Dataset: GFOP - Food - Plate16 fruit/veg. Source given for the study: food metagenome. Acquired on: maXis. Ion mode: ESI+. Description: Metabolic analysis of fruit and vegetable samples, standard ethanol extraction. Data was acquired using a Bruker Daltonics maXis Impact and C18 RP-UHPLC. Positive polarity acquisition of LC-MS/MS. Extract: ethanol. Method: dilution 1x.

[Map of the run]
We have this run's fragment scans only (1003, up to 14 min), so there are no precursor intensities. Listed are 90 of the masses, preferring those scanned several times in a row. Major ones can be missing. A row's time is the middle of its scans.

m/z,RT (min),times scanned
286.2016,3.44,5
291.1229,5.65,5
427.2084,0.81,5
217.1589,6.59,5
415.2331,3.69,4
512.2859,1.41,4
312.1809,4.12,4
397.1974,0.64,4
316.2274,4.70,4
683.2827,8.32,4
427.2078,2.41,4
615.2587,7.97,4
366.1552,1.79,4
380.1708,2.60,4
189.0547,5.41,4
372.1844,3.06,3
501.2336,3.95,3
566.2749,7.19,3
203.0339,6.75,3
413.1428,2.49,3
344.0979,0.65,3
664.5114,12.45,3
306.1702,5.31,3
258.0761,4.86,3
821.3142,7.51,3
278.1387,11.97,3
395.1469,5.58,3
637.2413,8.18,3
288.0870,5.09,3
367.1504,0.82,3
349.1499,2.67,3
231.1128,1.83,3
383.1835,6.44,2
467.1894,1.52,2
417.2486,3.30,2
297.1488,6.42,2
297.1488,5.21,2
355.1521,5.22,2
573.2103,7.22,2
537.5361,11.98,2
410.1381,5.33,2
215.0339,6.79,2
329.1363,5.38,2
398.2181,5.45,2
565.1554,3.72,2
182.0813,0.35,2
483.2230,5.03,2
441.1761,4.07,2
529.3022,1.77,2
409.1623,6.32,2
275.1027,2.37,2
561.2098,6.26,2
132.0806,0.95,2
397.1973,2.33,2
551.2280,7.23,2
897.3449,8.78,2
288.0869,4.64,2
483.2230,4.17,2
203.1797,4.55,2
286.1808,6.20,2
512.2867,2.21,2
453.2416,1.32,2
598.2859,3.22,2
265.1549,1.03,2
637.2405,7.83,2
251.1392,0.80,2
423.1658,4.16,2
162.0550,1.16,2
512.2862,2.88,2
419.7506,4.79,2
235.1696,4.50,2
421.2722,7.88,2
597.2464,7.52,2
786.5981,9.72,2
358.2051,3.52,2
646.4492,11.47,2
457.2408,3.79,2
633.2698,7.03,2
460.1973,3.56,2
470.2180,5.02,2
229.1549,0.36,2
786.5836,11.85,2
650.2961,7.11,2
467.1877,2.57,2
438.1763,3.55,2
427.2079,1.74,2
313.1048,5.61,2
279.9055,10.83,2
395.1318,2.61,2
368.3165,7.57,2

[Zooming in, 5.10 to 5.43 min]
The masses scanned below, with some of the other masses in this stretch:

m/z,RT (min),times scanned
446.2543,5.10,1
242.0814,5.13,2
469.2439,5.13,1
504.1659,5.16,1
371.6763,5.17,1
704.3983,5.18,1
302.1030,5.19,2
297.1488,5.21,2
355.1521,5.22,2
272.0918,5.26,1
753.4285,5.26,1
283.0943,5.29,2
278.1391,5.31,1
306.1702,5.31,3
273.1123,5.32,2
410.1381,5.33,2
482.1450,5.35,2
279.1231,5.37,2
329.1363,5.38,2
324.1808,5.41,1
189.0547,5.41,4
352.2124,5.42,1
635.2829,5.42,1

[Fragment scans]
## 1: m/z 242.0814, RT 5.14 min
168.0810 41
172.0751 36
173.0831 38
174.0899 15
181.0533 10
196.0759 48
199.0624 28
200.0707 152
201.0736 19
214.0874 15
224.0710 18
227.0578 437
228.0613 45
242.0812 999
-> C14H12NO3+; most likely C14H11NO3 as [M+H]+. No structure assigned. Estimated probability 1.00. Class: Quinolines and derivatives.
Assigned peaks: 168.0810 = C12H10N+ (C2H2O3 lost) | 172.0751 = C11H10NO+ (C3H2O2 lost) | 196.0759 = C13H10NO+ (CH2O2 lost) | 200.0707 = C12H10NO2+ (C2H2O lost) | 224.0710 = C14H10NO2+ (H2O lost) | 227.0578 = C13H9NO3+• | 242.0812 = C14H12NO3+ precursor
Structure candidates for C14H11NO3 [M+H]+, most likely first: 1,3-dihydroxy-N-methylacridone, Cn1c2ccccc2c(=O)c2c(O)cc(O)cc21 (0.49) | 3,8-dihydroxy-5-methylphenanthridin-6-one, Cn1c(=O)c2cc(O)ccc2c2ccc(O)cc21 (0.06) | 1,3-dihydroxy-8-methyl-10H-acridin-9-one, Cc1cccc2[nH]c3cc(O)cc(O)c3c(=O)c12 (0.05) | not listed (0.40)

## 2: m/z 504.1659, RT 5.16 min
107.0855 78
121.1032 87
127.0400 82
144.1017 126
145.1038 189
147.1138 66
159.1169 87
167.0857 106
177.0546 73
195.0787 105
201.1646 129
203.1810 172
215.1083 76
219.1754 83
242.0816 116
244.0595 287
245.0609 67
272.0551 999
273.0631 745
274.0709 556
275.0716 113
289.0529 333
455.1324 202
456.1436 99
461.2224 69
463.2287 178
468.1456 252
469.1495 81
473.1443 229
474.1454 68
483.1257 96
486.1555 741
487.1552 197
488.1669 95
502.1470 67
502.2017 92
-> Best ion formula, uncertain: C28H26NO8+. A better scan would help confirm this. Estimated probability 0.70.
Assigned peaks: 107.0855 = C8H11+ | 144.1017 = C7H14NO2+ | 159.1169 = C12H15+ | 167.0857 = C13H11+ | 177.0546 = C10H9O3+ | 242.0816 = C14H12NO3+ | 244.0595 = C13H10NO4+ | 272.0551 = C14H10NO5+ | 273.0631 = C14H11NO5+• | 274.0709 = C14H12NO5+ | 456.1436 = C27H22NO6+ (CH4O2 lost) | 468.1456 = C28H22NO6+ (2 H2O lost) | 486.1555 = C28H24NO7+ (H2O lost)

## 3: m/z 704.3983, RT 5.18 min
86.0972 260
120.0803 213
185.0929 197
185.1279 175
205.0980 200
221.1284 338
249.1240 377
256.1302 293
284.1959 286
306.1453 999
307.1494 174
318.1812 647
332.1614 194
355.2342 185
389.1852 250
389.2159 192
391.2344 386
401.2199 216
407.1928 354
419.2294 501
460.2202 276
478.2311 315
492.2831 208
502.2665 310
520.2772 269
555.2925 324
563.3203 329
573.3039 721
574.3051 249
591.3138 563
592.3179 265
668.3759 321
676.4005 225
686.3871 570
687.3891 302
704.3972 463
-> C34H54N7O9+; most likely C34H53N7O9 as [M+H]+. No structure assigned. Estimated probability 0.99. Class: Carboxylic acids and derivatives.
Assigned peaks: 86.0972 = C5H12N+ | 120.0803 = C8H10N+ | 185.0929 = C8H13N2O3+ | 185.1279 = C9H17N2O2+ | 221.1284 = C12H17N2O2+ | 249.1240 = C13H17N2O3+ | 256.1302 = C12H14N7+ | 284.1959 = C14H26N3O3+ | 318.1812 = C17H24N3O3+ | 355.2342 = C17H31N4O4+ | 389.2159 = C19H33O8+ | 391.2344 = C20H31N4O4+ | 401.2199 = C23H31NO5+• | 407.1928 = C19H27N4O6+ | 419.2294 = C21H31N4O5+ | 502.2665 = C25H36N5O6+ | 520.2772 = C25H38N5O7+ (C9H16N2O2 lost) | 555.2925 = C28H39N6O6+ (C6H15NO3 lost) | 591.3138 = C28H43N6O8+ (C6H11NO lost) | 668.3759 = C34H50N7O7+ (2 H2O lost) | 676.4005 = C33H54N7O8+ (CO lost) | 686.3871 = C34H52N7O8+ (H2O lost) | 704.3972 = C34H54N7O9+ precursor

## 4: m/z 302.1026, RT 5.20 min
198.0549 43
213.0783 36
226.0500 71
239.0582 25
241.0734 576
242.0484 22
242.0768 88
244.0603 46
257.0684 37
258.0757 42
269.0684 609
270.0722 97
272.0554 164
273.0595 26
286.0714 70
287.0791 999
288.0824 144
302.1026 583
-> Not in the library, but it fragments like 2-hydroxy-1,3-dimethoxy-10-methylacridin-9-one (COc1cc2c(c(OC)c1O)c(=O)c1ccccc1n2C) offset by +15.9949 = +O. Ion C16H16NO5+, neutral C16H15NO5. Reads as an extra oxygen (hydroxylated or oxidized form). The formula is firmer than the structure.
Assigned peaks: 198.0549 = C12H8NO2+ (C4H8O3 lost) | 226.0500 = C13H8NO3+ (C3H8O2 lost) | 241.0734 = C14H11NO3+• | 244.0603 = C13H10NO4+ (C3H6O lost) | 258.0757 = C14H12NO4+ (C2H4O lost) | 269.0684 = C15H11NO4+• | 272.0554 = C14H10NO5+ (C2H6 lost) | 286.0714 = C15H12NO5+ (CH4 lost) | 287.0791 = C15H13NO5+• | 302.1026 = C16H16NO5+ precursor

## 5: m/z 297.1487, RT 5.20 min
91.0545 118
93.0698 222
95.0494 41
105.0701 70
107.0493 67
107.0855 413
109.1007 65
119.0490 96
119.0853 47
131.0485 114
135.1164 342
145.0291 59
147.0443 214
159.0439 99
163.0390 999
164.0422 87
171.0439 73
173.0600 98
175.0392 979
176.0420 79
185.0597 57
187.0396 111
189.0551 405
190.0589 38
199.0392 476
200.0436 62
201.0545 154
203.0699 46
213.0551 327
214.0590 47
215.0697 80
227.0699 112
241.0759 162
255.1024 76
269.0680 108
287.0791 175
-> Composition C19H21O3+; not identified further. Estimated probability 1.00. Class: Prenol lipids.
Assigned peaks: 91.0545 = C7H7+ | 93.0698 = C7H9+ | 95.0494 = C6H7O+ | 105.0701 = C8H9+ (C11H12O3 lost) | 107.0493 = C7H7O+ (C12H14O2 lost) | 107.0855 = C8H11+ (C11H10O3 lost) | 109.1007 = C8H13+ (C11H8O3 lost) | 119.0490 = C8H7O+ (C11H14O2 lost) | 119.0853 = C9H11+ (C10H10O3 lost) | 131.0485 = C9H7O+ (C10H14O2 lost) | 135.1164 = C10H15+ (C9H6O3 lost) | 145.0291 = C9H5O2+ (C10H16O lost) | 147.0443 = C9H7O2+ (C10H14O lost) | 159.0439 = C10H7O2+ (C9H14O lost) | 163.0390 = C9H7O3+ (C10H14 lost) | 171.0439 = C11H7O2+ (C8H14O lost) | 173.0600 = C11H9O2+ (C8H12O lost) | 175.0392 = C10H7O3+ (C9H14 lost) | 185.0597 = C12H9O2+ (C7H12O lost) | 187.0396 = C11H7O3+ (C8H14 lost) | 189.0551 = C11H9O3+ (C8H12 lost) | 199.0392 = C12H7O3+ (C7H14 lost) | 201.0545 = C12H9O3+ (C7H12 lost) | 203.0699 = C12H11O3+ (C7H10 lost) | 213.0551 = C13H9O3+ (C6H12 lost) | 215.0697 = C13H11O3+ (C6H10 lost) | 227.0699 = C14H11O3+ (C5H10 lost) | 255.1024 = C16H15O3+ (C3H6 lost)

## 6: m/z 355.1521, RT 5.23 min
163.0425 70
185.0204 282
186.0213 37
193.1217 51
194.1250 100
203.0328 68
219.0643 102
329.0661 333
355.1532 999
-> Composition C19H24NaO5+; not identified further.

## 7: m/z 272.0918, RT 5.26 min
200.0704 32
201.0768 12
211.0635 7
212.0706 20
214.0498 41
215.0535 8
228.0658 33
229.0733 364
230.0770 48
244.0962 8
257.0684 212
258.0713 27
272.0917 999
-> C15H14NO4+; most likely C15H13NO4 as [M+H]+. No structure assigned. Estimated probability 0.96.
Assigned peaks: 200.0704 = C12H10NO2+ (C3H4O2 lost) | 212.0706 = C13H10NO2+ (C2H4O2 lost) | 214.0498 = C12H8NO3+ (C3H6O lost) | 228.0658 = C13H10NO3+ (C2H4O lost) | 229.0733 = C13H11NO3+• | 257.0684 = C14H11NO4+• | 272.0917 = C15H14NO4+ precursor
Structure candidates for C15H13NO4 [M+H]+, most likely first: 6,8-dimethoxy-3-methyl-9H-carbazole-1,4-dione, COc1cc(OC)c2[nH]c3c(c2c1)C(=O)C(C)=CC3=O (0.10) | 5,7-dimethoxy-3-methyl-9H-carbazole-1,4-dione, COc1cc(OC)c2c3c([nH]c2c1)C(=O)C=C(C)C3=O (0.07) | 3,6-dimethoxy-2-methyl-9H-carbazole-1,4-dione, COC1=C(C)C(=O)c2[nH]c3ccc(OC)cc3c2C1=O (0.04) | 8-hydroxy-3,7-dimethoxy-4-methylindeno[1,2-b]pyridin-5-one, COc1cc2c(cc1O)-c1ncc(OC)c(C)c1C2=O (0.03) | not listed (0.76)

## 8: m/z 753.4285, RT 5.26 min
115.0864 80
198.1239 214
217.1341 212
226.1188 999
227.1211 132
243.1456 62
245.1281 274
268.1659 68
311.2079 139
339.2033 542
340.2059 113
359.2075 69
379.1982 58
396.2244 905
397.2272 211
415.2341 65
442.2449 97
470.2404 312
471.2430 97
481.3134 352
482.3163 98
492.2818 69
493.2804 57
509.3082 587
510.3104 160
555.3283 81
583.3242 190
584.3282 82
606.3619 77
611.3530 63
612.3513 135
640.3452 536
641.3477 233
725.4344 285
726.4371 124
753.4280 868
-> C38H57N8O8+; most likely C38H56N8O8 as [M+H]+. No structure assigned. Estimated probability 0.97. Class: Carboxylic acids and derivatives.
Assigned peaks: 115.0864 = C5H11N2O+ | 198.1239 = C9H16N3O2+ | 217.1341 = C13H17N2O+ | 226.1188 = C10H16N3O3+ | 243.1456 = C10H19N4O3+ | 245.1281 = C14H17N2O2+ | 268.1659 = C13H22N3O3+ | 311.2079 = C15H27N4O3+ | 396.2244 = C18H30N5O5+ | 470.2404 = C24H32N5O5+ | 481.3134 = C23H41N6O5+ | 492.2818 = C24H38N5O6+ | 509.3082 = C24H41N6O6+ | 555.3283 = C29H43N6O5+ (C9H14N2O3 lost) | 640.3452 = C32H46N7O7+ (C6H11NO lost) | 725.4344 = C37H57N8O7+ (CO lost) | 753.4280 = C38H57N8O8+ precursor

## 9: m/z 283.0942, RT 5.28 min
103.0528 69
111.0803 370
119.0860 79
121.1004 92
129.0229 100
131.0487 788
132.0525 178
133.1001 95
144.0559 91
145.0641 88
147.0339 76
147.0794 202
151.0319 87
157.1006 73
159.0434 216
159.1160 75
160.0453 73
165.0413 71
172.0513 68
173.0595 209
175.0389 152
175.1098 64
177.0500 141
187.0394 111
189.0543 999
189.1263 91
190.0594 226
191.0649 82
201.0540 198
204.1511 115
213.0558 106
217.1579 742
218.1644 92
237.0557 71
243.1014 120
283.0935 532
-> C15H16NaO4+; most likely C15H16O4 as [M+Na]+. No structure assigned. Estimated probability 0.98. Class: Coumarins and derivatives.
Assigned peaks: 111.0803 = C7H11O+ (C8H5NaO3 lost) | 119.0860 = C9H11+ (C6H5NaO4 lost) | 121.1004 = C9H13+ (C6H3NaO4 lost) | 131.0487 = C9H7O+ (C6H9NaO3 lost) | 145.0641 = C10H9O+ (C5H7NaO3 lost) | 147.0794 = C10H11O+ (C5H5NaO3 lost) | 157.1006 = C12H13+ (C3H3NaO4 lost) | 159.0434 = C10H7O2+ (C5H9NaO2 lost) | 159.1160 = C12H15+ (C3HNaO4 lost) | 173.0595 = C11H9O2+ (C4H7NaO2 lost) | 175.0389 = C10H7O3+ (C5H9NaO lost) | 187.0394 = C11H7O3+ (C4H9NaO lost) | 189.0543 = C11H9O3+ (C4H7NaO lost) | 201.0540 = C12H9O3+ (C3H7NaO lost) | 243.1014 = C15H15O3+ (HNaO lost) | 283.0935 = C15H16NaO4+ precursor
Structure candidates for C15H16O4 [M+Na]+, most likely first: Auraptenol, C=C(C)C(O)Cc1c(OC)ccc2ccc(=O)oc12 (0.09) | Meranzin, COc1ccc2ccc(=O)oc2c1CC1OC1(C)C (0.09) | not listed (0.82)

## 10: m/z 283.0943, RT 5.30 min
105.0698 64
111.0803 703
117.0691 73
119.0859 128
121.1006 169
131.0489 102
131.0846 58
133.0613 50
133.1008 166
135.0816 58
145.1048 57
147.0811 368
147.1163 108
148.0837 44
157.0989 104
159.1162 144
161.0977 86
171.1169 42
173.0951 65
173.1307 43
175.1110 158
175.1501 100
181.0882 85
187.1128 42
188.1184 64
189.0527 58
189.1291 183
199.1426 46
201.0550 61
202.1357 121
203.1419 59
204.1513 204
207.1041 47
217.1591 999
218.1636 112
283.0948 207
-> C15H16NaO4+; most likely C15H16O4 as [M+Na]+. No structure assigned. A better scan would help confirm this. Estimated probability 0.92.
Assigned peaks: 105.0698 = C8H9+ (C7H7NaO4 lost) | 111.0803 = C7H11O+ (C8H5NaO3 lost) | 117.0691 = C9H9+ (C6H7NaO4 lost) | 119.0859 = C9H11+ (C6H5NaO4 lost) | 121.1006 = C9H13+ (C6H3NaO4 lost) | 131.0489 = C9H7O+ (C6H9NaO3 lost) | 131.0846 = C10H11+ (C5H5NaO4 lost) | 133.0613 = C7H10NaO+ (C8H6O3 lost) | 133.1008 = C10H13+ (C5H3NaO4 lost) | 147.0811 = C10H11O+ (C5H5NaO3 lost) | 147.1163 = C11H15+ (C4HNaO4 lost) | 159.1162 = C12H15+ (C3HNaO4 lost) | 171.1169 = C13H15+ (C2HNaO4 lost) | 173.0951 = C12H13O+ (C3H3NaO3 lost) | 175.1110 = C12H15O+ (C3HNaO3 lost) | 189.0527 = C9H10NaO3+ (C6H6O lost) | 201.0550 = C12H9O3+ (C3H7NaO lost) | 283.0948 = C15H16NaO4+ precursor
Structure candidates for C15H16O4 [M+Na]+, most likely first: Auraptenol, C=C(C)C(O)Cc1c(OC)ccc2ccc(=O)oc12 (0.08) | Meranzin, COc1ccc2ccc(=O)oc2c1CC1OC1(C)C (0.08) | not listed (0.84)

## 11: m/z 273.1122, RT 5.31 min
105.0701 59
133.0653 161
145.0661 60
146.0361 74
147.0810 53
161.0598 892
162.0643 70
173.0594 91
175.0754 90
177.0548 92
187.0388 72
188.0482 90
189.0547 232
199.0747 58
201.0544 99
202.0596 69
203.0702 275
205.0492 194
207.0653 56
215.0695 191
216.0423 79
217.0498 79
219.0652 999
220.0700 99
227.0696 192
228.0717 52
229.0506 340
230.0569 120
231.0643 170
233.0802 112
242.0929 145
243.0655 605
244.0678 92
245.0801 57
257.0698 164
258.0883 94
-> Composition C16H17O4+; not identified further. Estimated probability 1.00. Class: Coumarins and derivatives.
Assigned peaks: 105.0701 = C8H9+ (C8H8O4 lost) | 133.0653 = C9H9O+ (C7H8O3 lost) | 147.0810 = C10H11O+ (C6H6O3 lost) | 161.0598 = C10H9O2+ (C6H8O2 lost) | 173.0594 = C11H9O2+ (C5H8O2 lost) | 175.0754 = C11H11O2+ (C5H6O2 lost) | 177.0548 = C10H9O3+ (C6H8O lost) | 187.0388 = C11H7O3+ (C5H10O lost) | 189.0547 = C11H9O3+ (C5H8O lost) | 199.0747 = C13H11O2+ (C3H6O2 lost) | 201.0544 = C12H9O3+ (C4H8O lost) | 203.0702 = C12H11O3+ (C4H6O lost) | 205.0492 = C11H9O4+ (C5H8 lost) | 207.0653 = C11H11O4+ (C5H6 lost) | 215.0695 = C13H11O3+ (C3H6O lost) | 217.0498 = C12H9O4+ (C4H8 lost) | 219.0652 = C12H11O4+ (C4H6 lost) | 227.0696 = C14H11O3+ (C2H6O lost) | 231.0643 = C13H11O4+ (C3H6 lost) | 233.0802 = C13H13O4+ (C3H4 lost) | 242.0929 = C15H14O3+• | 243.0655 = C14H11O4+ (C2H6 lost) | 245.0801 = C14H13O4+ (C2H4 lost)

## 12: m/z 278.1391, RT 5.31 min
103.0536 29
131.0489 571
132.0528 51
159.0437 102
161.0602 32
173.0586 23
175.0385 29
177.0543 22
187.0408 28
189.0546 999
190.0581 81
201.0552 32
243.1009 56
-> Elutes with scan 9, and together they fit one molecule, C15H16O4, as [M+Na]+ there and [M+NH4]+ here. That would make the ion C15H20NO4+.
Assigned peaks: 131.0489 = C9H7O+ (C6H13NO3 lost) | 159.0437 = C10H7O2+ (C5H13NO2 lost) | 189.0546 = C11H9O3+ (C4H11NO lost) | 243.1009 = C15H15O3+ (H2O + NH3 lost)
Structure candidates for C15H16O4 [M+NH4]+, most likely first: Isomeranzin, COc1ccc2ccc(=O)oc2c1CC(=O)C(C)C (0.14) | Meranzin, COc1ccc2ccc(=O)oc2c1CC1OC1(C)C (0.07) | not listed (0.79)

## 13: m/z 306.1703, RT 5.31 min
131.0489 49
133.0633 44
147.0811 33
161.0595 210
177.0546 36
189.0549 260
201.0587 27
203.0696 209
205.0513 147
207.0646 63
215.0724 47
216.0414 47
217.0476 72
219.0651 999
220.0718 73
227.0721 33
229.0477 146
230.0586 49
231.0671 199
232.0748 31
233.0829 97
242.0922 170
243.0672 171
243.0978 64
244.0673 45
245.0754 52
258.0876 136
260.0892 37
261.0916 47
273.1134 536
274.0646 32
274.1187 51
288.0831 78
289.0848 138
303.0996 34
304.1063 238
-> C17H24NO4+; most likely C17H20O4 as [M+NH4]+. No structure assigned.

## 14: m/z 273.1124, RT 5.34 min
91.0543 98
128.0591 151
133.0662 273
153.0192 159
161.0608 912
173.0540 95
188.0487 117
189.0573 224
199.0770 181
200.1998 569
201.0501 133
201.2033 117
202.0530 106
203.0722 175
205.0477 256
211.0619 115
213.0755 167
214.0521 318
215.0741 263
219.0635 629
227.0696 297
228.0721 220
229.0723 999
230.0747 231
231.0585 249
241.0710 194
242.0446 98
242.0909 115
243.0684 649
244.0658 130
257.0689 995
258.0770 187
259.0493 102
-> Composition C16H17O4+; not identified further. A better scan would help confirm this.

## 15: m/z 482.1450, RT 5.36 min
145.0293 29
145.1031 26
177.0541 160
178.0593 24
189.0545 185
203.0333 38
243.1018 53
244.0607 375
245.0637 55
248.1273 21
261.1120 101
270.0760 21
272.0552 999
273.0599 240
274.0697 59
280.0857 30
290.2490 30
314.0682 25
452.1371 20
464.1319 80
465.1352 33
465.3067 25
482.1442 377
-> C25H24NO9+; most likely C25H23NO9 as [M+H]+. No structure assigned. Estimated probability 0.93.
Assigned peaks: 177.0541 = C10H9O3+ | 189.0545 = C11H9O3+ | 243.1018 = C15H15O3+ | 244.0607 = C13H10NO4+ | 261.1120 = C15H17O4+ | 272.0552 = C14H10NO5+ | 274.0697 = C14H12NO5+ | 464.1319 = C25H22NO8+ (H2O lost)

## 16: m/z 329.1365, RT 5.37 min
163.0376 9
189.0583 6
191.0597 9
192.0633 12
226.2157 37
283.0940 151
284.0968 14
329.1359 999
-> [M+Na]+ of C17H22O5; best candidate, uncertain: CCOC(C)(C)C(O)Cc1c(OC)ccc2ccc(=O)oc12. Estimated probability 0.64. Class: Coumarins and derivatives. This ion alone may not settle the call.
Assigned peaks: 283.0940 = C15H16NaO4+ (C2H6O lost) | 329.1359 = C17H22NaO5+ precursor

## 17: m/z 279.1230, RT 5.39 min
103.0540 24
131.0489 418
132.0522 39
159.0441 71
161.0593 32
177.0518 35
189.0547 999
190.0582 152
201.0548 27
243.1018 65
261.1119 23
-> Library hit: Meranzin; C15H18O5; [M+H]+; COc1ccc2ccc(=O)oc2c1CC(O)C(C)(C)O. Compound class: Coumarins and derivatives.
Assigned peaks: 131.0489 = C9H7O+ (C6H12O4 lost) | 159.0441 = C10H7O2+ (C5H12O3 lost) | 161.0593 = C10H9O2+ (C5H10O3 lost) | 189.0547 = C11H9O3+ (piece *Cc1c(OC)ccc2ccc(=O)oc12) | 201.0548 = C12H9O3+ | 243.1018 = C15H15O3+ (2 H2O lost)

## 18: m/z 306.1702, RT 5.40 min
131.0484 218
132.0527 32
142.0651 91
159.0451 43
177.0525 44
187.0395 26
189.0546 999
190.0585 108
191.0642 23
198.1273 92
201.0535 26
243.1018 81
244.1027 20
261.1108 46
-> Composition C17H24NO4+; not identified further. Estimated probability 1.00. Class: Coumarins and derivatives.
Assigned peaks: 131.0484 = C9H7O+ (C8H17NO3 lost) | 189.0546 = C11H9O3+ (C6H15NO lost) | 198.1273 = C14H16N+ (C3H8O4 lost) | 243.1018 = C15H15O3+

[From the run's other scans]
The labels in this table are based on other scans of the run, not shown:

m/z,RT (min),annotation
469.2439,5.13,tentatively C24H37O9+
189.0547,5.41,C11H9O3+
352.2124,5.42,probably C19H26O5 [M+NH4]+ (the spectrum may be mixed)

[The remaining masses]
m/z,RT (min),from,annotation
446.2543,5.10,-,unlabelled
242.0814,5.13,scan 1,probably C14H11NO3 [M+H]+
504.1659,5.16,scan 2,tentatively C28H26NO8+
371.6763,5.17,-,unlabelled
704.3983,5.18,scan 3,probably C34H53N7O9 [M+H]+
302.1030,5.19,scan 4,C16H16NO5+
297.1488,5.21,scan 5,C19H21O3+
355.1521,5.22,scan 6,probably C19H24NaO5+
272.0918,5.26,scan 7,probably C15H13NO4 [M+H]+
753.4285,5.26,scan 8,probably C38H56N8O8 [M+H]+
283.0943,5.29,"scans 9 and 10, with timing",probably [M+Na]+ of the molecule that gives 278.1391 (C15H16O4)
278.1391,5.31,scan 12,probably C15H16O4 [M+NH4]+
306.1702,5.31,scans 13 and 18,probably C17H20O4 [M+NH4]+
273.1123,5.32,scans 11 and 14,C16H17O4+
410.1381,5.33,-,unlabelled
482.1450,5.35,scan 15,probably C25H23NO9 [M+H]+
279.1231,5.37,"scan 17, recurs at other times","putatively Meranzin, C15H18O5 [M+H]+ (perhaps background, or a peak's tail)"
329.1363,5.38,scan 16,"tentatively CCOC(C)(C)C(O)Cc1c(OC)ccc2ccc(=O)oc12, C17H22O5 [M+Na]+"
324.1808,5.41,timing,probably [M+NH4]+ of the molecule that gives 329.1363 (tentatively CCOC(C)(C)C(O)Cc1c(OC)ccc2ccc(=O)oc12)
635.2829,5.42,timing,probably [2M+Na]+ of the molecule that gives 329.1363 (tentatively CCOC(C)(C)C(O)Cc1c(OC)ccc2ccc(=O)oc12)

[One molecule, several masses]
- At 5.31 min, 2 masses probably come from one molecule, C15H16O4: 278.1391 [M+NH4]+ and 283.0943 [M+Na]+.
- At 5.38 min, 3 masses probably come from one molecule, tentatively CCOC(C)(C)C(O)Cc1c(OC)ccc2ccc(=O)oc12 (C17H22O5): 329.1363 [M+Na]+, 324.1808 [M+NH4]+ and 635.2829 [2M+Na]+.